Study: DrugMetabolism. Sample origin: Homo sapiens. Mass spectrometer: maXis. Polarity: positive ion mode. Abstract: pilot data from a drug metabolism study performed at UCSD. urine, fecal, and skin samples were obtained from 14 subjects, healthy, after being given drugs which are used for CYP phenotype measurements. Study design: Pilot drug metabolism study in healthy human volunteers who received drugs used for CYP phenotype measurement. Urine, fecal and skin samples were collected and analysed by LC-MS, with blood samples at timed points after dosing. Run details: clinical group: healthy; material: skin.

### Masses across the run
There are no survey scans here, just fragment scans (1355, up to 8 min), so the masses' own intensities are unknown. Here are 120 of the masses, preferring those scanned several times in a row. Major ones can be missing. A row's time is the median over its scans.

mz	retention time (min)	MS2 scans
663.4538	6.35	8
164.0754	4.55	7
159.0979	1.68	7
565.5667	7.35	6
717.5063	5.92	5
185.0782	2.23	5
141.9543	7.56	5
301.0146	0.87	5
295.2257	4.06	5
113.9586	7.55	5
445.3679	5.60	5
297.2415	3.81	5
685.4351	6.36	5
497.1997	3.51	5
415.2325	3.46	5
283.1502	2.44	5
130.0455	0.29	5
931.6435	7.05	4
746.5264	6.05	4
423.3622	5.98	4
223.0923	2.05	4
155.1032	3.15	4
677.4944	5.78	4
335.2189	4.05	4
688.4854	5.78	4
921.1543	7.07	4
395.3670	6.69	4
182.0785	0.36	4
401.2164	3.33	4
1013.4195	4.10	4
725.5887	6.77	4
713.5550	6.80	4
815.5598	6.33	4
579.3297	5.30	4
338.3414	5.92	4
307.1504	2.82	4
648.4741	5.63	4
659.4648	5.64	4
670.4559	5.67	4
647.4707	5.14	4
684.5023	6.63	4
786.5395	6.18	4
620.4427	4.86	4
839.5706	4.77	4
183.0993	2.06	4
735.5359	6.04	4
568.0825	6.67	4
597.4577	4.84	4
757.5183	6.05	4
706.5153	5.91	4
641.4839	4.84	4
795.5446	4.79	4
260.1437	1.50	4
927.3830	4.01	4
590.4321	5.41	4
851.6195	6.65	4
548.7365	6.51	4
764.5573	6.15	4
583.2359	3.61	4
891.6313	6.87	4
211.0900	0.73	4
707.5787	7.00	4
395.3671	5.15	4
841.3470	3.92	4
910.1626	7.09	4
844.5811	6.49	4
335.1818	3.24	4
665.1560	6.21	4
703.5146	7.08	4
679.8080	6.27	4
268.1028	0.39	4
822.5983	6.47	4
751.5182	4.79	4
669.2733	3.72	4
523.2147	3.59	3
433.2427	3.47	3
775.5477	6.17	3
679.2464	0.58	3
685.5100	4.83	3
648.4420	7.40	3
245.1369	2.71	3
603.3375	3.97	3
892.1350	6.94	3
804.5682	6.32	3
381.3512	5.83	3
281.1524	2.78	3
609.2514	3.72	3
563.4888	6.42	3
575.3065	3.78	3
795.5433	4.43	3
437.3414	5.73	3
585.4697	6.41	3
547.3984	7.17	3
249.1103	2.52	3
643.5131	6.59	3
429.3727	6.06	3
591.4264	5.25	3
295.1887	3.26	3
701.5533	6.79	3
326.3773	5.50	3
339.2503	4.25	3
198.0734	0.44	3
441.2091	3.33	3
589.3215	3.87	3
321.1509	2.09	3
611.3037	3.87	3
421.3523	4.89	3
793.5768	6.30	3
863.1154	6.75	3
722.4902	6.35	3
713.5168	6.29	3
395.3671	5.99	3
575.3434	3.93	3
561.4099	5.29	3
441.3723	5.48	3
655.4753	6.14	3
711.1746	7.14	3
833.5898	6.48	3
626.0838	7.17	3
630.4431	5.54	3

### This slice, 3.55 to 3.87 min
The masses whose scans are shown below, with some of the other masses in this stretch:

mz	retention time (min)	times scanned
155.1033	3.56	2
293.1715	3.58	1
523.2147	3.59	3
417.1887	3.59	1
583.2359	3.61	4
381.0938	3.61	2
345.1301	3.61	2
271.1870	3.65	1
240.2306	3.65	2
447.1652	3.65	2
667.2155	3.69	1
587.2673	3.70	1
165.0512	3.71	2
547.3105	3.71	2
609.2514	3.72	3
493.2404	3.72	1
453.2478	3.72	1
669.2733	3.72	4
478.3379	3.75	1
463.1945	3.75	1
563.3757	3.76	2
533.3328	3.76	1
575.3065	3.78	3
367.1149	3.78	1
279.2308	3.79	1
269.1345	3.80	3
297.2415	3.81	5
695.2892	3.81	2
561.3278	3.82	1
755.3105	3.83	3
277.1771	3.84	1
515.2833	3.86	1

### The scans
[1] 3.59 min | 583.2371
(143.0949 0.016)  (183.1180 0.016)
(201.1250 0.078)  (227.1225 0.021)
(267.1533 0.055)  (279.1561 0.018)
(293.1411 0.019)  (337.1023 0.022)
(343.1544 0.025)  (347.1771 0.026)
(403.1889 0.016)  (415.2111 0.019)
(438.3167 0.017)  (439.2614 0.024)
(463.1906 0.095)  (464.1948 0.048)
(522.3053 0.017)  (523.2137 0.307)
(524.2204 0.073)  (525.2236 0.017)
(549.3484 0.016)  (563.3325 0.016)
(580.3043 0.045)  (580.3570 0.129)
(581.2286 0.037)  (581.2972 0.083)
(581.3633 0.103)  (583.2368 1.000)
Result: Ion formula probably C26H40NaO13+. A better scan would help confirm this.
Fragment ions: 583.2368 = precursor; 523.2137 = C24H36NaO11+ (loss of C2H4O2); 267.1533 = C13H24NaO4+; 227.1225 = C10H20NaO4+; 183.1180 = C14H15+

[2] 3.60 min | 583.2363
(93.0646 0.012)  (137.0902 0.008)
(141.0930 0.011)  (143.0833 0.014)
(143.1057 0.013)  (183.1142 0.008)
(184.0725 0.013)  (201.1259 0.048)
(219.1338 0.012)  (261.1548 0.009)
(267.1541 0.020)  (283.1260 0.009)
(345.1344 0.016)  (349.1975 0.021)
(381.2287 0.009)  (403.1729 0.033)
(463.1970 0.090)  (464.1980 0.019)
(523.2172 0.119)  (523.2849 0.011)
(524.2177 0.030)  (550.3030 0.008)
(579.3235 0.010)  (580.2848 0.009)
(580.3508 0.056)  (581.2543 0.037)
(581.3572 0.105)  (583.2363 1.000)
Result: Ion formula probably C26H40NaO13+. A better scan would help confirm this.
Fragment ions: 583.2363 = precursor; 463.1970 = C24H31O9+; 403.1729 = C20H28NaO7+ (loss of C6H12O6); 381.2287 = C21H33O6+; 345.1344 = C12H25O11+; 267.1541 = C13H24NaO4+; 219.1338 = C12H20NaO2+; 143.1057 = C8H15O2+

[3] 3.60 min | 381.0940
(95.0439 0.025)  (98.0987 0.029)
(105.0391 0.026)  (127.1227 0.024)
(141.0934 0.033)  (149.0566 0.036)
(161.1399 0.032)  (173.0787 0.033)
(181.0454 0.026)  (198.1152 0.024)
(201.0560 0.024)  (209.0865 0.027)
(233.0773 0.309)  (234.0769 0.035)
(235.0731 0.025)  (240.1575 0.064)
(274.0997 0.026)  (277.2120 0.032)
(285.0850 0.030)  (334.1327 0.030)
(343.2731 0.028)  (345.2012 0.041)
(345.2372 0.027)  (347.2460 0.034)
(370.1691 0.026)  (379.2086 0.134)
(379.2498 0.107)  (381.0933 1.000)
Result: Low-mass fragments fit 161.1399 C6H17N4O+, 127.1227 C7H15N2+.

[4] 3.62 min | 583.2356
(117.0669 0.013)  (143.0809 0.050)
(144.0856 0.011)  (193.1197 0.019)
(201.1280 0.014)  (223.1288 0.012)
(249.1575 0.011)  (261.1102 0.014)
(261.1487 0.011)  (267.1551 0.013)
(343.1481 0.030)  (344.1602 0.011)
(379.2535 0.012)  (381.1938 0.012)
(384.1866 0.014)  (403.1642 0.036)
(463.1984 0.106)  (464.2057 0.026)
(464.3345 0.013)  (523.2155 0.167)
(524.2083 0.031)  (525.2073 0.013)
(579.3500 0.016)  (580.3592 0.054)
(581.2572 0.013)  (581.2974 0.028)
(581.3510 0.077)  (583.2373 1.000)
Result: Ion formula probably C26H40NaO13+. A better scan would help confirm this.
Fragment ions: 583.2373 = precursor; 463.1984 = C24H31O9+; 343.1481 = C18H24NaO5+; 261.1487 = C16H21O3+; 223.1288 = C11H20NaO3+; 201.1280 = C14H17O+

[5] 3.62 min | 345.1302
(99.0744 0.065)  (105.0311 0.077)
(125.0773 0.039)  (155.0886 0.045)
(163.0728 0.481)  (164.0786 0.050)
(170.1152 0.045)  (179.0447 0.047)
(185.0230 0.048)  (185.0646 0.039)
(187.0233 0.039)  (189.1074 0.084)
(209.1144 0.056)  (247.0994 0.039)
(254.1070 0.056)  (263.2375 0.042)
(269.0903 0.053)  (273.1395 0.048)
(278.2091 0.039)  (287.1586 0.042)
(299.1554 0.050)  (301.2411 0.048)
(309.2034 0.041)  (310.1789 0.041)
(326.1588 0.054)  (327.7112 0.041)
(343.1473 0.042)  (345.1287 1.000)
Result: Ion formula probably C17H22NaO6+.
Fragment ions: 345.1287 = precursor; 187.0233 = C7H7O6+ (loss of C10H15Na); 179.0447 = C11H8NaO+ (loss of C6H14O5); 163.0728 = C8H12NaO2+ (loss of C9H10O4); 105.0311 = C5H6NaO+

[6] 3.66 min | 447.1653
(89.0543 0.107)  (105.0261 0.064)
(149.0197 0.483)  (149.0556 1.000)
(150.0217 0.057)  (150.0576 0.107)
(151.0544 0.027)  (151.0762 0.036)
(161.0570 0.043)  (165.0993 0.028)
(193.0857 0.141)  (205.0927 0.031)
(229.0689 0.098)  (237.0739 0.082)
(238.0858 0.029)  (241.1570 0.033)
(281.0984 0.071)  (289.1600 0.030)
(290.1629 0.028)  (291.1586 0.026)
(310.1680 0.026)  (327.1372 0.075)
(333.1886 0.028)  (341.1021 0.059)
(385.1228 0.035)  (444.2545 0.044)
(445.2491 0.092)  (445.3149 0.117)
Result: Ion formula probably C23H27O9+. A better scan would help confirm this. Much of the strong signal is not assigned to this ion.

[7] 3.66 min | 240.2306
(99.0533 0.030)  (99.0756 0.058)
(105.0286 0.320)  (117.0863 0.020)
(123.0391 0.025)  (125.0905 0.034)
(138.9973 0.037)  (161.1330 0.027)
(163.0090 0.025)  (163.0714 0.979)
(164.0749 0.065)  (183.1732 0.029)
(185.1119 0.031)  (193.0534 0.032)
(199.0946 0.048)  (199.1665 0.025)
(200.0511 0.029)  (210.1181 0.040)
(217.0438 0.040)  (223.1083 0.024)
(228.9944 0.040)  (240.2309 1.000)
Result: Ion formula probably C15H30NO+. May be an in-source fragment. Much of the strong signal is not assigned to this ion.

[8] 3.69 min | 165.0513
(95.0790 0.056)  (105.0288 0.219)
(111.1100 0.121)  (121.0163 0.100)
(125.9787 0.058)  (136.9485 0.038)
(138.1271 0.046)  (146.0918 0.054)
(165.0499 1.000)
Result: Ion formula probably C7H10NaO3+. A better scan would help confirm this.

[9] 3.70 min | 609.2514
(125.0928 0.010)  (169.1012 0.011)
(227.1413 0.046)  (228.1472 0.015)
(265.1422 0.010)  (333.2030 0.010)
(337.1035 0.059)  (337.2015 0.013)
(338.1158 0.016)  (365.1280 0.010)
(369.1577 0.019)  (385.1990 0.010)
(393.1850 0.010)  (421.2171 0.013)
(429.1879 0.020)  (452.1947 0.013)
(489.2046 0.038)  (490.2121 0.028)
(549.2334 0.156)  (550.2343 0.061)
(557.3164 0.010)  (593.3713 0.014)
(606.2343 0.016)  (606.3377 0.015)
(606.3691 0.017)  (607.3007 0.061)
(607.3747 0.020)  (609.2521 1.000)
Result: Ion formula probably C28H42NaO13+.
Fragment ions: 609.2521 = precursor; 429.1879 = C22H30NaO7+ (loss of C6H12O6); 365.1280 = C11H25O13+; 337.2015 = C19H29O5+; 169.1012 = C13H13+; 125.0928 = C6H14NaO+
Candidates for C28H42O13 [M+Na]+, with the chance of each: Taxumairol O, CC(=O)OC1CC2(O)C(O)C3C(O)(CO)C(O)CC(OC(C)=O)C3(C)C(OC(C)=O)C(OC(C)=O)C(=C1C)C2(C)C (0.14); not listed (0.86)

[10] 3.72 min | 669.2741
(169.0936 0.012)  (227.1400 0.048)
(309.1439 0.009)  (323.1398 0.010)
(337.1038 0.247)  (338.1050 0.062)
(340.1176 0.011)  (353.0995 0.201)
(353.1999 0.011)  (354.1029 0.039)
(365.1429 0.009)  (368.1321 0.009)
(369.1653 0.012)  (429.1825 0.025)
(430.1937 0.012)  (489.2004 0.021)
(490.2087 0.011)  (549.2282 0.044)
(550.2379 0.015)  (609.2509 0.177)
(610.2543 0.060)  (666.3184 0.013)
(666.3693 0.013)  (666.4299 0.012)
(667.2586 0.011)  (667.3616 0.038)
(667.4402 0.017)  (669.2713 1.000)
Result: Ion formula probably C30H46NaO15+.
Fragment ions: 669.2713 = precursor; 429.1825 = C22H30NaO7+; 369.1653 = C20H26NaO5+

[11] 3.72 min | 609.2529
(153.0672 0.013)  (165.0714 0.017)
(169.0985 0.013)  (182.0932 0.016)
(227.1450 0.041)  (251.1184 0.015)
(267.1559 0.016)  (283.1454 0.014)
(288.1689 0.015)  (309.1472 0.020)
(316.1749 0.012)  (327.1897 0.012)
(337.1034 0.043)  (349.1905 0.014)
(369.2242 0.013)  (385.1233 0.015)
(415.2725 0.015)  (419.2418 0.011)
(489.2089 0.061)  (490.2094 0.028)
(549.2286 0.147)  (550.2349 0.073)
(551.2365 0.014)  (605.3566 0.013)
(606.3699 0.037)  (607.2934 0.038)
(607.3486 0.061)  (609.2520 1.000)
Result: Ion formula probably C28H42NaO13+. A better scan would help confirm this.
Fragment ions: 609.2520 = precursor; 549.2286 = C26H38NaO11+ (loss of C2H4O2); 385.1233 = C19H22NaO7+; 327.1897 = C19H28NaO3+

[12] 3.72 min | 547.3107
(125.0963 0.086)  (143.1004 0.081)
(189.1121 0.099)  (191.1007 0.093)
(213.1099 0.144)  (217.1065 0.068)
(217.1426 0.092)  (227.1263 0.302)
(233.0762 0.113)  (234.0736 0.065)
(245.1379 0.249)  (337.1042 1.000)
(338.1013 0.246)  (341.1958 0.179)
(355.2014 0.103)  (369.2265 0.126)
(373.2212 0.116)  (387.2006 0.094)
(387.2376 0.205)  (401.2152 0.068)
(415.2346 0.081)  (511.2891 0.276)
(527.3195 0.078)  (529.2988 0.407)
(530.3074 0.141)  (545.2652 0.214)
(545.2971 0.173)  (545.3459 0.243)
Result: Ranked ion formulas (unconfirmed): C28H43N4O7+ 0.09. Losses from the precursor: H2O to 529.2988, 2 H2O to 511.2891.

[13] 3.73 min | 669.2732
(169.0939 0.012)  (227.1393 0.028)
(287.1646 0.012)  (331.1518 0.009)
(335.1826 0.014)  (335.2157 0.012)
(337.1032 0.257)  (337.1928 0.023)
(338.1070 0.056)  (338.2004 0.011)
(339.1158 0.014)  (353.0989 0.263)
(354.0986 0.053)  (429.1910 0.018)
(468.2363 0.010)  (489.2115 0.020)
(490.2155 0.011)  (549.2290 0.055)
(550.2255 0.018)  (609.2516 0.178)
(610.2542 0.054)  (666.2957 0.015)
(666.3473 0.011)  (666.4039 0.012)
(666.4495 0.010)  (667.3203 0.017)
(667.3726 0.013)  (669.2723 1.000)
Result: Ion formula probably C30H46NaO15+.
Fragment ions: 669.2723 = precursor; 335.2157 = C18H32NaO4+; 287.1646 = C18H23O3+; 227.1393 = C14H20NaO+

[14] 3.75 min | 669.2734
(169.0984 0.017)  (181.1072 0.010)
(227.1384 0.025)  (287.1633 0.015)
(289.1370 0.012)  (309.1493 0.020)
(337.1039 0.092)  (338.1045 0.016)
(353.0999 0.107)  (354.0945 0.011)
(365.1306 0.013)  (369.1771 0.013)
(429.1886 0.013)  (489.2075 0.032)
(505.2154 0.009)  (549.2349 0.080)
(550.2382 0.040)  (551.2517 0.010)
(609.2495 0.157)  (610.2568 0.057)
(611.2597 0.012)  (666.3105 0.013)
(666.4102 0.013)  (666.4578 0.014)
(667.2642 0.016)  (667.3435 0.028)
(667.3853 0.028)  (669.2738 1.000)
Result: Ion formula probably C30H46NaO15+.
Fragment ions: 669.2738 = precursor; 609.2495 = C28H42NaO13+ (loss of C2H4O2); 551.2517 = C28H39O11+; 549.2349 = C28H37O11+; 489.2075 = C24H34NaO9+ (loss of C6H12O6); 429.1886 = C22H30NaO7+; 369.1771 = C15H29O10+; 309.1493 = C20H21O3+; 289.1370 = C15H22NaO4+; 227.1384 = C14H20NaO+; 181.1072 = C7H17O5+

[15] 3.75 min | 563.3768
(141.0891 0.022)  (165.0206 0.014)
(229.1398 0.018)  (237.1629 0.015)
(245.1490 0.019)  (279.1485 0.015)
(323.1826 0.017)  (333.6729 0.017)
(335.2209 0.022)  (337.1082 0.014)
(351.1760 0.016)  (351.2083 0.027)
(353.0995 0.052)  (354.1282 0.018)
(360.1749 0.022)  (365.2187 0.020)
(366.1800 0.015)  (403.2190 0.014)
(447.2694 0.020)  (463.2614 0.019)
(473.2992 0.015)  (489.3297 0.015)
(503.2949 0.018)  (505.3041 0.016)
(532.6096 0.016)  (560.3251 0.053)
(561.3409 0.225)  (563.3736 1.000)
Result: Ion formula probably C27H56NaO10+. Another ion of the same compound would help confirm this.

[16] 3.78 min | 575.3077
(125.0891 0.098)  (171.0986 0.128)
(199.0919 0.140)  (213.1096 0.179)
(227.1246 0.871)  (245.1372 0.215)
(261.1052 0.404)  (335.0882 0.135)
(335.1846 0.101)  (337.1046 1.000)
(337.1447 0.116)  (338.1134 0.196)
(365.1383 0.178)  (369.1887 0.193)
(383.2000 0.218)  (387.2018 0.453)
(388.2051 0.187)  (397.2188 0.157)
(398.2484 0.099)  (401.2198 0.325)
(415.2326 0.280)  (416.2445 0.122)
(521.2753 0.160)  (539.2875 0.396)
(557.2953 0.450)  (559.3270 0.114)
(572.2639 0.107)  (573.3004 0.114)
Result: Ion formula C28H47O12+; adduct and structure open.
Fragment ions: 557.2953 = C28H45O11+ (loss of H2O); 539.2875 = C28H43O10+ (loss of 2 H2O); 521.2753 = C28H41O9+ (loss of 3 H2O); 415.2326 = C21H35O8+ (loss of C7H12O4); 397.2188 = C21H33O7+ (loss of C7H14O5); 387.2018 = C19H31O8+ (loss of C9H16O4); 369.1887 = C19H29O7+; 337.1447 = C14H25O9+; 335.1846 = C19H27O5+; 245.1372 = C12H21O5+; 227.1246 = C12H19O4+; 213.1096 = C11H17O4+

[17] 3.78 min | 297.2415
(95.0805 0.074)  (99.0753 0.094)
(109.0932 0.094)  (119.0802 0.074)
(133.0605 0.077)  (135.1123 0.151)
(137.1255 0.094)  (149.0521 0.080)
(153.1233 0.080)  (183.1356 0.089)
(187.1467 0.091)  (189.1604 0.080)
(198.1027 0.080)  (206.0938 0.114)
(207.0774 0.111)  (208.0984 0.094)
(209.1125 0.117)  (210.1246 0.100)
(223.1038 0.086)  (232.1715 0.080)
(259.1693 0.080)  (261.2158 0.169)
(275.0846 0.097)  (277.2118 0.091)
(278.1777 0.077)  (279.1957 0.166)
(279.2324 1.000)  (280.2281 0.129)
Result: Ion formula probably C18H33O3+.
Fragment ions: 279.2324 = C18H31O2+ (loss of H2O); 183.1356 = C11H19O2+ (loss of C7H14O)

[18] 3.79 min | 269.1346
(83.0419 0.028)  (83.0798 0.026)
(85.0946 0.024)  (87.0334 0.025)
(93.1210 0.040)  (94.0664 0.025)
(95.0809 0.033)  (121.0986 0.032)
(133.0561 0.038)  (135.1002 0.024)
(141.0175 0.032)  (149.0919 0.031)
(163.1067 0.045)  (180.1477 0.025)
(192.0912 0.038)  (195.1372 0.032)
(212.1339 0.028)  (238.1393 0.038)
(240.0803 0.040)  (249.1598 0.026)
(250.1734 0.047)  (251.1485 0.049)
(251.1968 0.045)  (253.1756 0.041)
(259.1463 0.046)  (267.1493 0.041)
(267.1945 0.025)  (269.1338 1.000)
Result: Ion formula probably C12H22NaO5+. Another ion of the same compound would help confirm this.

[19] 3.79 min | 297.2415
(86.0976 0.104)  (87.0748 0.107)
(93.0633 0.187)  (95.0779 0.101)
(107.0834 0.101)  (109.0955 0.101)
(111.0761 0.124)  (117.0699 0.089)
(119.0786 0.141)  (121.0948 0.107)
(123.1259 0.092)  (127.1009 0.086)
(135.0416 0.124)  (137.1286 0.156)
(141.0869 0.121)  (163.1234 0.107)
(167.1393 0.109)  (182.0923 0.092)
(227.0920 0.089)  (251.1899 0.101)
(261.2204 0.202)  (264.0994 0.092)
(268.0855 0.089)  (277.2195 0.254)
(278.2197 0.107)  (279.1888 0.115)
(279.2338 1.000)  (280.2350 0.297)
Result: Losses from the precursor: 2 H2O to 261.2204. Low-mass fragments fit 86.0976 C5H12N+.

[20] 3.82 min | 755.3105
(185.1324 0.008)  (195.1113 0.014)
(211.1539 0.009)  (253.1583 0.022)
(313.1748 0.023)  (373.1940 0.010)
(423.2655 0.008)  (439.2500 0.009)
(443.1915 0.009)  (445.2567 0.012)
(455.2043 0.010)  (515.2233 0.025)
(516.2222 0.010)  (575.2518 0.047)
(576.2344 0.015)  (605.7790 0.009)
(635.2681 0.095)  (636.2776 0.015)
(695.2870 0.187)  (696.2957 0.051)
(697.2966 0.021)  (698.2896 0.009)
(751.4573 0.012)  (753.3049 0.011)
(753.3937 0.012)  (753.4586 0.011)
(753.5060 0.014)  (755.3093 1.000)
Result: Ion formula probably C34H52NaO17+.
Fragment ions: 755.3093 = precursor; 313.1748 = C18H26NaO3+; 253.1583 = C18H21O+; 185.1324 = C14H17+

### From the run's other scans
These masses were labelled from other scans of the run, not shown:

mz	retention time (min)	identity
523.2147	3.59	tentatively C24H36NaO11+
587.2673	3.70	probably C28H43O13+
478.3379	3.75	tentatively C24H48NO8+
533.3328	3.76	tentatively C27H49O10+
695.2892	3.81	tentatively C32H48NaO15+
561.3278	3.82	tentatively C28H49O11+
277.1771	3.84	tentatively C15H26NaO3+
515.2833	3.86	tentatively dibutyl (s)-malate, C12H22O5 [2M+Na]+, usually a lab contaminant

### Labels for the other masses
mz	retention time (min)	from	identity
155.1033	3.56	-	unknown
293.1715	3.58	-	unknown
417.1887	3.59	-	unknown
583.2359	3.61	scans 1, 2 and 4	tentatively C26H40NaO13+
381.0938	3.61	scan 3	unknown
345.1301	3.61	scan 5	tentatively C17H22NaO6+
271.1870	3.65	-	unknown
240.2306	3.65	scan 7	tentatively C15H30NO+ (the spectrum may be mixed)
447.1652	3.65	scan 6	tentatively C23H27O9+ (the spectrum may be mixed)
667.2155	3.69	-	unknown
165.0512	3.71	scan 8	tentatively C7H10NaO3+
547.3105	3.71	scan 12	unknown
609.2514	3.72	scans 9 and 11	tentatively C28H42NaO13+
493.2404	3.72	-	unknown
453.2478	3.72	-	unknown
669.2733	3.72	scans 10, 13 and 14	tentatively C30H46NaO15+
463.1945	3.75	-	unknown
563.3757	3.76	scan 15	tentatively C27H56NaO10+
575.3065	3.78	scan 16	C28H47O12+
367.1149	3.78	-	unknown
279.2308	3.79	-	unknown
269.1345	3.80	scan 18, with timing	probably [M+Na]+ of the molecule that gives 515.2833 (tentatively dibutyl (s)-malate), usually a lab contaminant
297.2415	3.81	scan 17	tentatively C18H33O3+
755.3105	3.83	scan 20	tentatively C34H52NaO17+

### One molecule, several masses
- At 3.86 min, 2 masses probably come from one molecule, tentatively dibutyl (s)-malate (C12H22O5), usually a lab contaminant: 515.2833 [2M+Na]+ and 269.1345 [M+Na]+.